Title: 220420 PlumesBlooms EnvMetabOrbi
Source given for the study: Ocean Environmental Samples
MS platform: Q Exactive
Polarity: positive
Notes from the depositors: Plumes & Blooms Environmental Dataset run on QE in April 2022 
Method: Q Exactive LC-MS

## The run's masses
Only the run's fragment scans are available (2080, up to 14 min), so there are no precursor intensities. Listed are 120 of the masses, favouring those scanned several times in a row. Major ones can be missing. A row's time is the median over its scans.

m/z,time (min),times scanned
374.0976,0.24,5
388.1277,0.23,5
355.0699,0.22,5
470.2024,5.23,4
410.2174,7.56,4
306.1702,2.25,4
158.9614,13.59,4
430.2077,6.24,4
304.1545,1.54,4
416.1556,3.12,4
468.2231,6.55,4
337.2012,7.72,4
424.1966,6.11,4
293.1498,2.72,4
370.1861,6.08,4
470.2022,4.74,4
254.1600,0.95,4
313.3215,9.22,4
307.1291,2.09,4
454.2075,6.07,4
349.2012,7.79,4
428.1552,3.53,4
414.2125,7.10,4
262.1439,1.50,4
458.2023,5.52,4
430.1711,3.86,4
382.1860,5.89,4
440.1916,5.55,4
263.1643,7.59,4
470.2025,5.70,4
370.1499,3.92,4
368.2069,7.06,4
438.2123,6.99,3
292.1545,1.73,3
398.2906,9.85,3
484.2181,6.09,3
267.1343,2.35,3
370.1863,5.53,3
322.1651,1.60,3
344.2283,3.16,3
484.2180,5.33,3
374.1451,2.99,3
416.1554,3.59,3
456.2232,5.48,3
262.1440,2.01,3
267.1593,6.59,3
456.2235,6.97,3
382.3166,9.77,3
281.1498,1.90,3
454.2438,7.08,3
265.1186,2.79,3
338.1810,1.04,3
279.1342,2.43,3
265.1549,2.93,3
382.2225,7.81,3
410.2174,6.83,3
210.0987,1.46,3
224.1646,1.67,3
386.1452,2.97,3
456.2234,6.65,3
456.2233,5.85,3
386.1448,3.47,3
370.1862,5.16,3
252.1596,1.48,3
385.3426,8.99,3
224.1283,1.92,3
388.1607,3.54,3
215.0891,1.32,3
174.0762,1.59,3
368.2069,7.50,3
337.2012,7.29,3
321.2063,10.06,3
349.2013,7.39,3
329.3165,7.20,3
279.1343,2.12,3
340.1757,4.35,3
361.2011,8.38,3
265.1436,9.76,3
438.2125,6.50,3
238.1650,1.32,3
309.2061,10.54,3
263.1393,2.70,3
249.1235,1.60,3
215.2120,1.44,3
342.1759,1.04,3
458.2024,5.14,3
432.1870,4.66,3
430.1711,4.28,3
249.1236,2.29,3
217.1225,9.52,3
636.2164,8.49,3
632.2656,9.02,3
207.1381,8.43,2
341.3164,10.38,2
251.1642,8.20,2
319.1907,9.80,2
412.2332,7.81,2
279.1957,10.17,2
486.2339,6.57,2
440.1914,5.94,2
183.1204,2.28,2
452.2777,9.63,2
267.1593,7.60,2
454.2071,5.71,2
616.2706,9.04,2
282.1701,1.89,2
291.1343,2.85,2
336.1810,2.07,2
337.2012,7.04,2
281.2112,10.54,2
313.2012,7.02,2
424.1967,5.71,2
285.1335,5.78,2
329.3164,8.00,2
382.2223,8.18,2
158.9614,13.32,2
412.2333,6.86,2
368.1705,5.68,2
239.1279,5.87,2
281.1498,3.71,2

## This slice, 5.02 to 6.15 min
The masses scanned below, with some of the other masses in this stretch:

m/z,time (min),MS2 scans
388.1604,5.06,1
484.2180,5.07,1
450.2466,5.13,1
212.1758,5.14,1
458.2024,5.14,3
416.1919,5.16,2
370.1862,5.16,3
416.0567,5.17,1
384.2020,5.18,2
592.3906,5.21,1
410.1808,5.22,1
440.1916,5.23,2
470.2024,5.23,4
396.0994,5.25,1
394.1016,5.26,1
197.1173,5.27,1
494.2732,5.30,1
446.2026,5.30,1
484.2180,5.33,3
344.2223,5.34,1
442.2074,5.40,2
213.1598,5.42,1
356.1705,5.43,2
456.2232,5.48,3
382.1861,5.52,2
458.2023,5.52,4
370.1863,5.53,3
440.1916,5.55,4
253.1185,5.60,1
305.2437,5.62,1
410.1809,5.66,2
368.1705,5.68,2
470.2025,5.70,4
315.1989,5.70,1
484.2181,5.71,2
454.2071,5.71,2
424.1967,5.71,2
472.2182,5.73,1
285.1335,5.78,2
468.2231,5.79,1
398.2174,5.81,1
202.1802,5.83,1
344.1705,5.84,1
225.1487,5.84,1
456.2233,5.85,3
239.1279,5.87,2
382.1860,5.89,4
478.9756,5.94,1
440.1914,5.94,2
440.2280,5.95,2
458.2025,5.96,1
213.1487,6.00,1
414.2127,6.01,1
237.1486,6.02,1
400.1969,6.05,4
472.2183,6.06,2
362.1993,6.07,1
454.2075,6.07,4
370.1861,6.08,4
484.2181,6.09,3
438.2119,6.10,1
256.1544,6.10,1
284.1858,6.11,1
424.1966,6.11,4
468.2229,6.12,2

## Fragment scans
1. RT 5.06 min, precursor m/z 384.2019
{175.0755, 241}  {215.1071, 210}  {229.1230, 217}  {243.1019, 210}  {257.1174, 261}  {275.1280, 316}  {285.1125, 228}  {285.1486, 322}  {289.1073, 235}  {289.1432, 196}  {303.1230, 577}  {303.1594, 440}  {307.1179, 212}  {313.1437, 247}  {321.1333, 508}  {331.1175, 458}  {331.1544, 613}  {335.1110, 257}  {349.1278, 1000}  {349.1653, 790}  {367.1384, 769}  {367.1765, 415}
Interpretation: C19H30NO7+; most likely C19H26O7 as [M+NH4]+. No structure assigned. (p = 0.99).
Annotated peaks: 175.0755 C11H11O2+; 257.1174 C16H17O3+; 275.1280 C16H19O4+; 285.1125 C17H17O4+; 285.1486 C18H21O3+; 289.1073 C16H17O5+; 289.1432 C17H21O4+; 303.1230 C17H19O5+; 303.1594 C18H23O4+; 307.1179 C16H19O6+; 313.1437 C19H21O4+; 321.1333 C17H21O6+; 331.1544 C19H23O5+ (loss of 2 H2O + NH3); 349.1653 C19H25O6+ (loss of H2O + NH3); 367.1765 C19H27O7+ (loss of NH3)

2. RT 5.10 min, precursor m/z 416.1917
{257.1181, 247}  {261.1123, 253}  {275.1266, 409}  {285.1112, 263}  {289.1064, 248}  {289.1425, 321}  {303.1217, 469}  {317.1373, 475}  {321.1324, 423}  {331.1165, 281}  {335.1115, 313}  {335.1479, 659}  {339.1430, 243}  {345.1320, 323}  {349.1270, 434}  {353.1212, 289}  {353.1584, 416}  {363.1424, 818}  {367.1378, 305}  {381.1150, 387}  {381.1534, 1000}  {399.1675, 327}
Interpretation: C19H30NO9+; most likely C19H26O9 as [M+NH4]+. No structure assigned.

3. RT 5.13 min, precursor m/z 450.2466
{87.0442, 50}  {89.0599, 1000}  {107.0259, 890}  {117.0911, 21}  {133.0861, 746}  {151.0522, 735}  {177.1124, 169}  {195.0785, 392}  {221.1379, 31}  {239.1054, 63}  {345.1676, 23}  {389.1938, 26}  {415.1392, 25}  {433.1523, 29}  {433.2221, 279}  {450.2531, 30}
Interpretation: Likely OCCOCCOCCOCCOCCOCCOCCOCCOCCCl (C18H37ClO9, [M+NH4]+). (p = 0.77). Class: Organooxygen compounds.
Chance of each structure for C18H37ClO9 [M+NH4]+: OCCOCCOCCOCCOCCOCCOCCOCCOCCCl (77%); not listed (23%)
Annotated peaks: 87.0442 C4H7O2+; 89.0599 C4H9O2+ (piece *CCOCCO); 107.0259 C4H8ClO+ (piece *CCOCCCl); 133.0861 C6H13O3+ (piece *CCOCCOCCO); 151.0522 C6H12ClO2+ (piece *CCOCCOCCCl); 177.1124 C8H17O4+ (piece *CCOCCOCCOCCO); 195.0785 C8H16ClO3+ (piece *CCOCCOCCOCCCl); 239.1054 C10H20ClO4+ (piece *CCOCCOCCOCCOCCCl)

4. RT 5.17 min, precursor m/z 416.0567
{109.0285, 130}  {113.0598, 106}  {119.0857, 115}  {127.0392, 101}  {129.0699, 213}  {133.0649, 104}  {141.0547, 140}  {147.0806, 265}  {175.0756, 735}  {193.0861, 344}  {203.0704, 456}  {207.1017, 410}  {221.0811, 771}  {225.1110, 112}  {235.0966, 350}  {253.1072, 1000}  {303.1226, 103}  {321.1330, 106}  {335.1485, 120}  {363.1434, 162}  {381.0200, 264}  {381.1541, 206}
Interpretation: Losses from the precursor: H2O + NH3 to 381.0200. Small ions: 141.0547 C7H9O3+, 129.0699 C10H9+, 127.0392 C6H7O3+, 119.0857 C9H11+, 113.0598 C6H9O2+, 109.0285 C6H5O2+. Ranked ion formulas (unconfirmed): C10H20NNaO13P+, score 0.10. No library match.

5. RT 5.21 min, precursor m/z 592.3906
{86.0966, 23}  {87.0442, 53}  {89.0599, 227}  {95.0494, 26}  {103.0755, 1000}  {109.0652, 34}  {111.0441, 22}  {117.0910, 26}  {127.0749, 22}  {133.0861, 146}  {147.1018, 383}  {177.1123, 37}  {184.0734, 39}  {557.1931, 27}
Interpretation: Tentatively COCCOCCOCCOCCOCCOCCOCCOCCOCCOCCOCCOCCOC (C26H54O13, [M+NH4]+). (p = 0.55). Class: Organooxygen compounds.
Chance of each structure for C26H54O13 [M+NH4]+: COCCOCCOCCOCCOCCOCCOCCOCCOCCOCCOCCOCCOC (55%); not listed (45%)
Annotated peaks: 87.0442 C4H7O2+; 89.0599 C4H9O2+; 103.0755 C5H11O2+; 133.0861 C6H13O3+; 147.1018 C7H15O3+

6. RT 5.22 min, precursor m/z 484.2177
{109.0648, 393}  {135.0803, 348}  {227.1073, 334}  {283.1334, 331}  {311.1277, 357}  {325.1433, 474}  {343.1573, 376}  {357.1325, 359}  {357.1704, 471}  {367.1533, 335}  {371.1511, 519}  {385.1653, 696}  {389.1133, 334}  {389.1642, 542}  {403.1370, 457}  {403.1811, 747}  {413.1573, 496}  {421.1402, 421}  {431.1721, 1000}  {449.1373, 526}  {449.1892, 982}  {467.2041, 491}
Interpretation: C23H34NO10+; most likely C23H30O10 as [M+NH4]+. No structure assigned.

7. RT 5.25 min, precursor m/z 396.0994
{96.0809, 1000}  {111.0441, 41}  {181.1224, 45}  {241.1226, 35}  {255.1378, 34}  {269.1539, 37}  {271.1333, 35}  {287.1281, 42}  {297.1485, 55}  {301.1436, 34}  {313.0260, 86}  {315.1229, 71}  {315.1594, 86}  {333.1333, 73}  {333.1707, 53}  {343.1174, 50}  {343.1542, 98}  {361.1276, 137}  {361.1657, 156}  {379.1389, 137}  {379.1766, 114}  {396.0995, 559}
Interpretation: Small ions: 96.0809 C6H10N+. Ranked ion formulas (unconfirmed): C21H19NO5P+, score 0.22. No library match.

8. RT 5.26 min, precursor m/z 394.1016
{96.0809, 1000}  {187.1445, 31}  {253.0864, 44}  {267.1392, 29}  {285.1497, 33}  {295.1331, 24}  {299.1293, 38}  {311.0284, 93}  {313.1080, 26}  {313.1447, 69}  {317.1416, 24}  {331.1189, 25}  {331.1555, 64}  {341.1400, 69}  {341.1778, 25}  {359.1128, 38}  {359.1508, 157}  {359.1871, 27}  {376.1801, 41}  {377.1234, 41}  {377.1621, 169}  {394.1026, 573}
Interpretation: Small ions: 96.0809 C6H10N+. No formula scored well. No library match.

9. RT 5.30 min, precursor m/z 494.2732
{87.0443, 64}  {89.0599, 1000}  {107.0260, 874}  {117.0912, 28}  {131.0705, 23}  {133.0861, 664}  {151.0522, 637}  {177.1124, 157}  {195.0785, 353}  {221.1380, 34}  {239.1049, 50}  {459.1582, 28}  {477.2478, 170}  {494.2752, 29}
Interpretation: Tentatively OCCOCCOCCOCCOCCOCCOCCOCCOCCOCCCl (C20H41ClO10, [M+NH4]+). (p = 0.67). Class: Organooxygen compounds.
Chance of each structure for C20H41ClO10 [M+NH4]+: OCCOCCOCCOCCOCCOCCOCCOCCOCCOCCCl (67%); not listed (33%)
Annotated peaks: 87.0443 C4H7O2+; 89.0599 C4H9O2+; 107.0260 C4H8ClO+; 133.0861 C6H13O3+; 151.0522 C6H12ClO2+; 177.1124 C8H17O4+; 195.0785 C8H16ClO3+; 239.1049 C10H20ClO4+; 477.2478 C20H42ClO10+ (loss of NH3); 494.2752 C20H45ClNO10+ precursor

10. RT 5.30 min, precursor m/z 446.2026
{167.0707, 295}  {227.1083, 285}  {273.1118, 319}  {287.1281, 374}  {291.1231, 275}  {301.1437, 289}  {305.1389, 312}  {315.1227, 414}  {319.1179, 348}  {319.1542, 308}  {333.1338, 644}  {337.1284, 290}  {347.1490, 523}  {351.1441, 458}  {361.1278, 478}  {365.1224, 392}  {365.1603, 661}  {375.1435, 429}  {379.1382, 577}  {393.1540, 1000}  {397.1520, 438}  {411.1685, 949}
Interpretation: C20H32NO10+; most likely C20H28O10 as [M+NH4]+. No structure assigned. (p = 0.88).
Annotated peaks: 167.0707 C9H11O3+; 287.1281 C17H19O4+; 301.1437 C18H21O4+; 305.1389 C17H21O5+; 315.1227 C18H19O5+; 319.1179 C17H19O6+; 319.1542 C18H23O5+; 333.1338 C18H21O6+; 337.1284 C17H21O7+; 347.1490 C19H23O6+; 351.1441 C18H23O7+; 361.1278 C19H21O7+; 365.1224 C18H21O8+; 365.1603 C19H25O7+; 375.1435 C20H23O7+; 379.1382 C19H23O8+; 393.1540 C20H25O8+ (loss of 2 H2O + NH3)

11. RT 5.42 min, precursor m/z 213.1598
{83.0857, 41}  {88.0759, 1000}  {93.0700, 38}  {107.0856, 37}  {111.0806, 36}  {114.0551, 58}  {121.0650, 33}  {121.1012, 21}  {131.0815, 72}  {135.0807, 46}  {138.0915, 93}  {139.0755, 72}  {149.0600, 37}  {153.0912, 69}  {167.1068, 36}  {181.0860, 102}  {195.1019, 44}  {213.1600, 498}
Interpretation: C11H21N2O2+; most likely C11H20N2O2 as [M+H]+. No structure assigned. (p = 0.96).
Chance of each structure for C11H20N2O2 [M+H]+: N-cyclohexylmorpholine-4-carboxamide, O=C(NC1CCCCC1)N1CCOCC1 (49%); not listed (51%)
Annotated peaks: 83.0857 C6H11+; 88.0759 C4H10NO+; 114.0551 C5H8NO2+ (loss of C6H13N); 131.0815 C5H11N2O2+ (loss of C6H10); 135.0807 C9H11O+; 138.0915 C8H12NO+ (loss of C3H9NO); 139.0755 C8H11O2+ (loss of C3H10N2); 153.0912 C9H13O2+ (loss of C2H8N2); 213.1600 C11H21N2O2+ precursor

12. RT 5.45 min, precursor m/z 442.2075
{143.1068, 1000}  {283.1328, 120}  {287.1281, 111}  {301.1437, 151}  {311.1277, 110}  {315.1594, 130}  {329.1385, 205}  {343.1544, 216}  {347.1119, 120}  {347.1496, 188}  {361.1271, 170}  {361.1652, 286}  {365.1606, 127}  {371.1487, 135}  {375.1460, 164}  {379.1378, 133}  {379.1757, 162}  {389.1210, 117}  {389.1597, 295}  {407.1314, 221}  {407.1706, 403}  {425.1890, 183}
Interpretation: C21H32NO9+; most likely C21H28O9 as [M+NH4]+. No structure assigned. (p = 0.98).
Annotated peaks: 143.1068 C8H15O2+; 283.1328 C18H19O3+; 301.1437 C18H21O4+; 311.1277 C19H19O4+; 315.1594 C19H23O4+; 329.1385 C19H21O5+; 343.1544 C20H23O5+; 347.1119 C18H19O7+; 347.1496 C19H23O6+; 361.1652 C20H25O6+; 365.1606 C19H25O7+ (loss of C2H7NO2); 371.1487 C21H23O6+; 379.1757 C20H27O7+ (loss of CH5NO2); 389.1597 C21H25O7+ (loss of 2 H2O + NH3); 407.1706 C21H27O8+ (loss of H2O + NH3)

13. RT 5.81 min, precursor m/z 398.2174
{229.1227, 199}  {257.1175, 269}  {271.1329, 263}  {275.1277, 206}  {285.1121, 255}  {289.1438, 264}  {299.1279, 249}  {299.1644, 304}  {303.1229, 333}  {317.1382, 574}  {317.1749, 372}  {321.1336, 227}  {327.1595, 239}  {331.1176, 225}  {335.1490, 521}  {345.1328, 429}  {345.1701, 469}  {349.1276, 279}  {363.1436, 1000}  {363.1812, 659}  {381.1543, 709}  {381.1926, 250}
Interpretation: C20H32NO7+; most likely C20H28O7 as [M+NH4]+. No structure assigned. (p = 0.98).
Annotated peaks: 271.1329 C17H19O3+; 285.1121 C17H17O4+; 289.1438 C17H21O4+; 299.1279 C18H19O4+; 299.1644 C19H23O3+; 303.1229 C17H19O5+; 317.1382 C18H21O5+; 317.1749 C19H25O4+; 321.1336 C17H21O6+; 327.1595 C20H23O4+; 335.1490 C18H23O6+; 345.1701 C20H25O5+ (loss of 2 H2O + NH3); 363.1812 C20H27O6+ (loss of H2O + NH3)

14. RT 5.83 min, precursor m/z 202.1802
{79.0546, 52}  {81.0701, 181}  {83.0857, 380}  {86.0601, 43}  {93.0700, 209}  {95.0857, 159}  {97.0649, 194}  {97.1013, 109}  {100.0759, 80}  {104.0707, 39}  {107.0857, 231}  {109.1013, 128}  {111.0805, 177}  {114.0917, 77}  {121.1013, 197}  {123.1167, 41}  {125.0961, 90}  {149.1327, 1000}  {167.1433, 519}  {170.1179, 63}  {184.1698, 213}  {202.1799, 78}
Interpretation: Composition C11H24NO2+; not identified further. (p = 1.00).
Annotated peaks: 79.0546 C6H7+; 81.0701 C6H9+; 83.0857 C6H11+; 86.0601 C4H8NO+; 93.0700 C7H9+; 95.0857 C7H11+; 97.0649 C6H9O+; 97.1013 C7H13+; 100.0759 C5H10NO+; 107.0857 C8H11+; 109.1013 C8H13+; 111.0805 C7H11O+; 114.0917 C6H12NO+ (loss of C5H12O); 121.1013 C9H13+; 123.1167 C9H15+; 125.0961 C8H13O+; 149.1327 C11H17+ (loss of 2 H2O + NH3); 167.1433 C11H19O+ (loss of H2O + NH3); 184.1698 C11H22NO+ (loss of H2O); 202.1799 C11H24NO2+ precursor

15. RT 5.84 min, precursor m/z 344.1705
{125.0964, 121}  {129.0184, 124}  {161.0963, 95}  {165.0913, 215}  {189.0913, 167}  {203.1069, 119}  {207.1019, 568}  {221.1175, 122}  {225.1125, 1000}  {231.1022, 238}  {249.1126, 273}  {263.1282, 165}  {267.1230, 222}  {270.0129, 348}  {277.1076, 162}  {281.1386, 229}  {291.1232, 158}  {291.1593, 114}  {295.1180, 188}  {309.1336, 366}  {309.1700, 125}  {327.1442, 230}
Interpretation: C16H26NO7+; most likely C16H22O7 as [M+NH4]+. No structure assigned. (p = 0.98).
Annotated peaks: 125.0964 C8H13O+; 129.0184 C5H5O4+; 161.0963 C11H13O+; 165.0913 C10H13O2+; 189.0913 C12H13O2+; 203.1069 C13H15O2+; 207.1019 C12H15O3+; 221.1175 C13H17O3+; 225.1125 C12H17O4+; 231.1022 C14H15O3+; 249.1126 C14H17O4+; 263.1282 C15H19O4+; 267.1230 C14H19O5+ (loss of C2H7NO2); 277.1076 C15H17O5+; 281.1386 C15H21O5+ (loss of CH5NO2); 291.1232 C16H19O5+ (loss of 2 H2O + NH3); 295.1180 C15H19O6+; 309.1336 C16H21O6+ (loss of H2O + NH3); 327.1442 C16H23O7+ (loss of NH3)

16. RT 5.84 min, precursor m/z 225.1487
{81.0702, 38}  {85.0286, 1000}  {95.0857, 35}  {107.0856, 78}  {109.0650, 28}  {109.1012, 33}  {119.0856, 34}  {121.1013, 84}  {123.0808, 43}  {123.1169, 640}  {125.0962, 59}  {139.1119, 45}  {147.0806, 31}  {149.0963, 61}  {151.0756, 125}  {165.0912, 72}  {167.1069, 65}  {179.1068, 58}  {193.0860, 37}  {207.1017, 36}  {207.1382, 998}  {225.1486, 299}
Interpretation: C13H21O3+; most likely C13H20O3 as [M+H]+. No structure assigned. (p = 0.96).
Annotated peaks: 85.0286 C4H5O2+; 107.0856 C8H11+; 121.1013 C9H13+; 123.0808 C8H11O+; 123.1169 C9H15+; 125.0962 C8H13O+; 139.1119 C9H15O+ (loss of C4H6O2); 149.0963 C10H13O+ (loss of C3H8O2); 151.0756 C9H11O2+ (loss of C4H10O); 165.0912 C10H13O2+ (loss of C3H8O); 167.1069 C10H15O2+ (loss of C3H6O); 179.1068 C11H15O2+ (loss of C2H6O); 207.1382 C13H19O2+ (loss of H2O); 225.1486 C13H21O3+ precursor

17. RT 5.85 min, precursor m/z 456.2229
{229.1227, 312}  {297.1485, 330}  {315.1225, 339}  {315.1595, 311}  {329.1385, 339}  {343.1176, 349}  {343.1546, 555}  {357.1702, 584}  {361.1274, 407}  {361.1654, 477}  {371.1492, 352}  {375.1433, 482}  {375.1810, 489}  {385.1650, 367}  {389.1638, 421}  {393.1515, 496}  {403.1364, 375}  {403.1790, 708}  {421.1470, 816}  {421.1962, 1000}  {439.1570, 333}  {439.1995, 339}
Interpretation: Composition C22H34NO9+; not identified further.

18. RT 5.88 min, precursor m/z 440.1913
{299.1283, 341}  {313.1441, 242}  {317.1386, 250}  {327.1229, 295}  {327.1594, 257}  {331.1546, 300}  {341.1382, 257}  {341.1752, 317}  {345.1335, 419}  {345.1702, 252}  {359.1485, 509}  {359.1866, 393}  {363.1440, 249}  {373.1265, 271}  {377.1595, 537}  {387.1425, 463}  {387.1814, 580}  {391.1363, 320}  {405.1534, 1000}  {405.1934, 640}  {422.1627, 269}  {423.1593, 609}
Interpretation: C21H30NO9+; most likely C21H26O9 as [M+NH4]+. No structure assigned. (p = 0.95).
Annotated peaks: 299.1283 C18H19O4+; 313.1441 C19H21O4+; 317.1386 C18H21O5+; 327.1229 C19H19O5+; 327.1594 C20H23O4+; 331.1546 C19H23O5+; 341.1382 C20H21O5+; 345.1335 C19H21O6+; 345.1702 C20H25O5+ (loss of CH5NO4); 359.1485 C20H23O6+; 363.1440 C19H23O7+ (loss of C2H7NO2); 377.1595 C20H25O7+ (loss of CH5NO2)

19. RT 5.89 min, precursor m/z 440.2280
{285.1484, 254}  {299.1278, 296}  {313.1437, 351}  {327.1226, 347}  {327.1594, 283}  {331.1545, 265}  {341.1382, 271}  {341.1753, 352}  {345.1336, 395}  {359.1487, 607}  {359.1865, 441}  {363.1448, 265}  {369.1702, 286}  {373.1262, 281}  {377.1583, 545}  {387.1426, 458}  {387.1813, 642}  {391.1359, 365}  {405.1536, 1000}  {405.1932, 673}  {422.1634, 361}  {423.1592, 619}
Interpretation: C22H34NO8+; most likely C22H30O8 as [M+NH4]+. No structure assigned. (p = 0.93).
Annotated peaks: 313.1437 C19H21O4+; 327.1226 C19H19O5+; 327.1594 C20H23O4+; 331.1545 C19H23O5+; 341.1382 C20H21O5+; 341.1753 C21H25O4+; 345.1336 C19H21O6+; 359.1487 C20H23O6+; 359.1865 C21H27O5+; 363.1448 C19H23O7+; 369.1702 C22H25O5+; 387.1813 C22H27O6+ (loss of 2 H2O + NH3)

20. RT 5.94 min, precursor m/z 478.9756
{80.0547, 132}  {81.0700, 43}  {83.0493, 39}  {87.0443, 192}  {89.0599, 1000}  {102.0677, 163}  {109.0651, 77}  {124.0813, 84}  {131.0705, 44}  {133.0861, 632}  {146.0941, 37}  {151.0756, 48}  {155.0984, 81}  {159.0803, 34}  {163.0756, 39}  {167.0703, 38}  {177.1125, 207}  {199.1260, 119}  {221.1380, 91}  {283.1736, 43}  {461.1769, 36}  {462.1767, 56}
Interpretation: Small ions: 133.0861 C6H13O3+, 109.0651 C7H9O+, 89.0599 C4H9O2+, 87.0443 C4H7O2+. No formula scored well. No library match.

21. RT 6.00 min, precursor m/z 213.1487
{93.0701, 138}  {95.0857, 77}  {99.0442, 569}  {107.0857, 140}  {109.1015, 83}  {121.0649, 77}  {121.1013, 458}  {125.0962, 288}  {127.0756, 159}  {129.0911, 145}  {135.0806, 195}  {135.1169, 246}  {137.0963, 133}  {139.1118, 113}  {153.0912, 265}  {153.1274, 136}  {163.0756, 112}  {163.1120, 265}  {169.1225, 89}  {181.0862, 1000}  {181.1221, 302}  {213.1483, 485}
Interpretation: C12H21O3+; most likely C12H20O3 as [M+H]+. No structure assigned. (p = 0.76).
Annotated peaks: 93.0701 C7H9+; 95.0857 C7H11+; 99.0442 C5H7O2+; 107.0857 C8H11+; 109.1015 C8H13+; 121.1013 C9H13+ (loss of C3H8O3); 125.0962 C8H13O+ (loss of C4H8O2); 127.0756 C7H11O2+ (loss of C5H10O); 129.0911 C7H13O2+ (loss of C5H8O); 135.0806 C9H11O+; 135.1169 C10H15+ (loss of C2H6O3); 137.0963 C9H13O+ (loss of C3H8O2); 139.1118 C9H15O+ (loss of C3H6O2); 153.0912 C9H13O2+ (loss of C3H8O); 153.1274 C10H17O+ (loss of C2H4O2); 163.1120 C11H15O+; 169.1225 C10H17O2+ (loss of C2H4O); 181.1221 C11H17O2+ (loss of CH4O); 213.1483 C12H21O3+ precursor

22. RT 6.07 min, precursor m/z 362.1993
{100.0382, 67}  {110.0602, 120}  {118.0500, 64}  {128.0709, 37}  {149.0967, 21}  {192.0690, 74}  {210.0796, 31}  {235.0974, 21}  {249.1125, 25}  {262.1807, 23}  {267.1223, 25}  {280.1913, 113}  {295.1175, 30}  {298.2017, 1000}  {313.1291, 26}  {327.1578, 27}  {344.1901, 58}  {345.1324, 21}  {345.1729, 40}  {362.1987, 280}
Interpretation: Formula only (level 4): C17H31NO5S, [M+H]+.
Annotated peaks: 110.0602 C6H8NO+; 118.0500 C4H8NO3+; 192.0690 C7H14NO3S+; 280.1913 C16H26NO3+; 298.2017 C16H28NO4+ (loss of CH4OS); 344.1901 C17H30NO4S+ (loss of H2O); 362.1987 C17H32NO5S+ precursor

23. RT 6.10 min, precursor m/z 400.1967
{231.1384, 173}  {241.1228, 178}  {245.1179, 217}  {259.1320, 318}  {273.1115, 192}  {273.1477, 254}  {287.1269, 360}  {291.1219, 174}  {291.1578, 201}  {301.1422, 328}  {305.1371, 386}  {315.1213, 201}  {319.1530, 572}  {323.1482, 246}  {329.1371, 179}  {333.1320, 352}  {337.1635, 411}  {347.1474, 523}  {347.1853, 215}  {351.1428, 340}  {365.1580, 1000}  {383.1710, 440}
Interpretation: C19H30NO8+; most likely C19H26O8 as [M+NH4]+. No structure assigned.

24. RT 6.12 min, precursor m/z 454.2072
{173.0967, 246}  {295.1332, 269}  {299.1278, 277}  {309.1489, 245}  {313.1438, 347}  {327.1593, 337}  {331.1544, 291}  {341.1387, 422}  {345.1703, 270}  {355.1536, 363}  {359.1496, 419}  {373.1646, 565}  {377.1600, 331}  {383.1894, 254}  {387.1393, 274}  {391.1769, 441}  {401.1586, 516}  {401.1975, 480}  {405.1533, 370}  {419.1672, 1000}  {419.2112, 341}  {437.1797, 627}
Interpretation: C22H32NO9+; most likely C22H28O9 as [M+NH4]+. No structure assigned. (p = 0.88). Class: Prenol lipids.
Annotated peaks: 173.0967 C12H13O+; 295.1332 C19H19O3+; 309.1489 C20H21O3+; 313.1438 C19H21O4+; 327.1593 C20H23O4+; 331.1544 C19H23O5+; 341.1387 C20H21O5+; 345.1703 C20H25O5+; 355.1536 C21H23O5+; 359.1496 C20H23O6+; 373.1646 C21H25O6+; 377.1600 C20H25O7+ (loss of C2H7NO2); 401.1586 C22H25O7+ (loss of 2 H2O + NH3); 437.1797 C22H29O9+ (loss of NH3)

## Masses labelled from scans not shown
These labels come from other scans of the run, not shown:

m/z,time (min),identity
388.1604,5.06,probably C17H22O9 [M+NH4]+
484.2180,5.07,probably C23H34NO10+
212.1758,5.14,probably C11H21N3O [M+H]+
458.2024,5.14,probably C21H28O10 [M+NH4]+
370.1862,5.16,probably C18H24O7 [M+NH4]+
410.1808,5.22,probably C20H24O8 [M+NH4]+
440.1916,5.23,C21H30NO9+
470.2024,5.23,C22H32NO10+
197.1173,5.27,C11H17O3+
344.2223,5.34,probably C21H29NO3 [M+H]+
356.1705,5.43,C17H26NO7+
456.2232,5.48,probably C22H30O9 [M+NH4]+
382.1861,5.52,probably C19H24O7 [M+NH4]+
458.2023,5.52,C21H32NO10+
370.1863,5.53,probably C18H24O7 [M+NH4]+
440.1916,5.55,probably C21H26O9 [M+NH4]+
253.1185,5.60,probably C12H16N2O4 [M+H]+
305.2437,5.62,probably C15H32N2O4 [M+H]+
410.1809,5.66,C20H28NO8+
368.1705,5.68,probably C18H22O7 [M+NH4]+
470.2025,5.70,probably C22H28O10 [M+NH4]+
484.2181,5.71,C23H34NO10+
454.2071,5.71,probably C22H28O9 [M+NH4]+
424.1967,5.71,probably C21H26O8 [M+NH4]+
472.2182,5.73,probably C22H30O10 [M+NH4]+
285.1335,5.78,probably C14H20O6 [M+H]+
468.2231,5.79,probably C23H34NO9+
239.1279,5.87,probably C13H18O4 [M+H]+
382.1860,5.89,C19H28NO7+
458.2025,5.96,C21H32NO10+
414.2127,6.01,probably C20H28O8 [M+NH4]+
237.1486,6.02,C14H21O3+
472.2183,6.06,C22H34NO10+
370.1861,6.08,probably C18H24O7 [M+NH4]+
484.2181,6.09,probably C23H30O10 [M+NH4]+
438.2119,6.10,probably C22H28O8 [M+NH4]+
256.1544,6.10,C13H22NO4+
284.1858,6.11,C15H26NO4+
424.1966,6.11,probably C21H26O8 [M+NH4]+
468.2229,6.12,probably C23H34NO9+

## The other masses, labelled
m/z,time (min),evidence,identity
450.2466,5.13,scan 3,"likely OCCOCCOCCOCCOCCOCCOCCOCCOCCCl, C18H37ClO9 [M+NH4]+, usually a lab contaminant"
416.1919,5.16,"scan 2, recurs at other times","probably C19H26O9 [M+NH4]+ (perhaps background, or a peak's tail)"
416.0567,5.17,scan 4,unknown
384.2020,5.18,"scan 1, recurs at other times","probably C19H26O7 [M+NH4]+ (perhaps background, or a peak's tail)"
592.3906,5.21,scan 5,"tentatively COCCOCCOCCOCCOCCOCCOCCOCCOCCOCCOCCOCCOC, C26H54O13 [M+NH4]+, usually a lab contaminant"
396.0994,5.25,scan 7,unknown
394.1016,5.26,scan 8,unknown
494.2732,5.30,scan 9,"tentatively OCCOCCOCCOCCOCCOCCOCCOCCOCCOCCCl, C20H41ClO10 [M+NH4]+, usually a lab contaminant"
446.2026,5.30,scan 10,probably C20H28O10 [M+NH4]+
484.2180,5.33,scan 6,probably C23H30O10 [M+NH4]+
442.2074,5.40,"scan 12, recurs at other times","probably C21H28O9 [M+NH4]+ (perhaps background, or a peak's tail)"
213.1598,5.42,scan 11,probably C11H20N2O2 [M+H]+
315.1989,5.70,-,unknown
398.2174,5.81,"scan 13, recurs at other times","probably C20H28O7 [M+NH4]+ (perhaps background, or a peak's tail)"
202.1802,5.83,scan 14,C11H24NO2+
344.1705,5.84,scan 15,probably C16H22O7 [M+NH4]+
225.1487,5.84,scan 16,probably C13H20O3 [M+H]+
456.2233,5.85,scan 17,probably C22H34NO9+
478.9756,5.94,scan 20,unknown
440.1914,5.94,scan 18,probably C21H26O9 [M+NH4]+
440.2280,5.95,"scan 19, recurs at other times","probably C22H30O8 [M+NH4]+ (perhaps background, or a peak's tail)"
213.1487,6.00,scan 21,probably C12H20O3 [M+H]+
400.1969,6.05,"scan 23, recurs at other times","probably C19H26O8 [M+NH4]+ (perhaps background, or a peak's tail)"
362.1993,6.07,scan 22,probably C17H31NO5S [M+H]+
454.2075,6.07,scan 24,probably C22H28O9 [M+NH4]+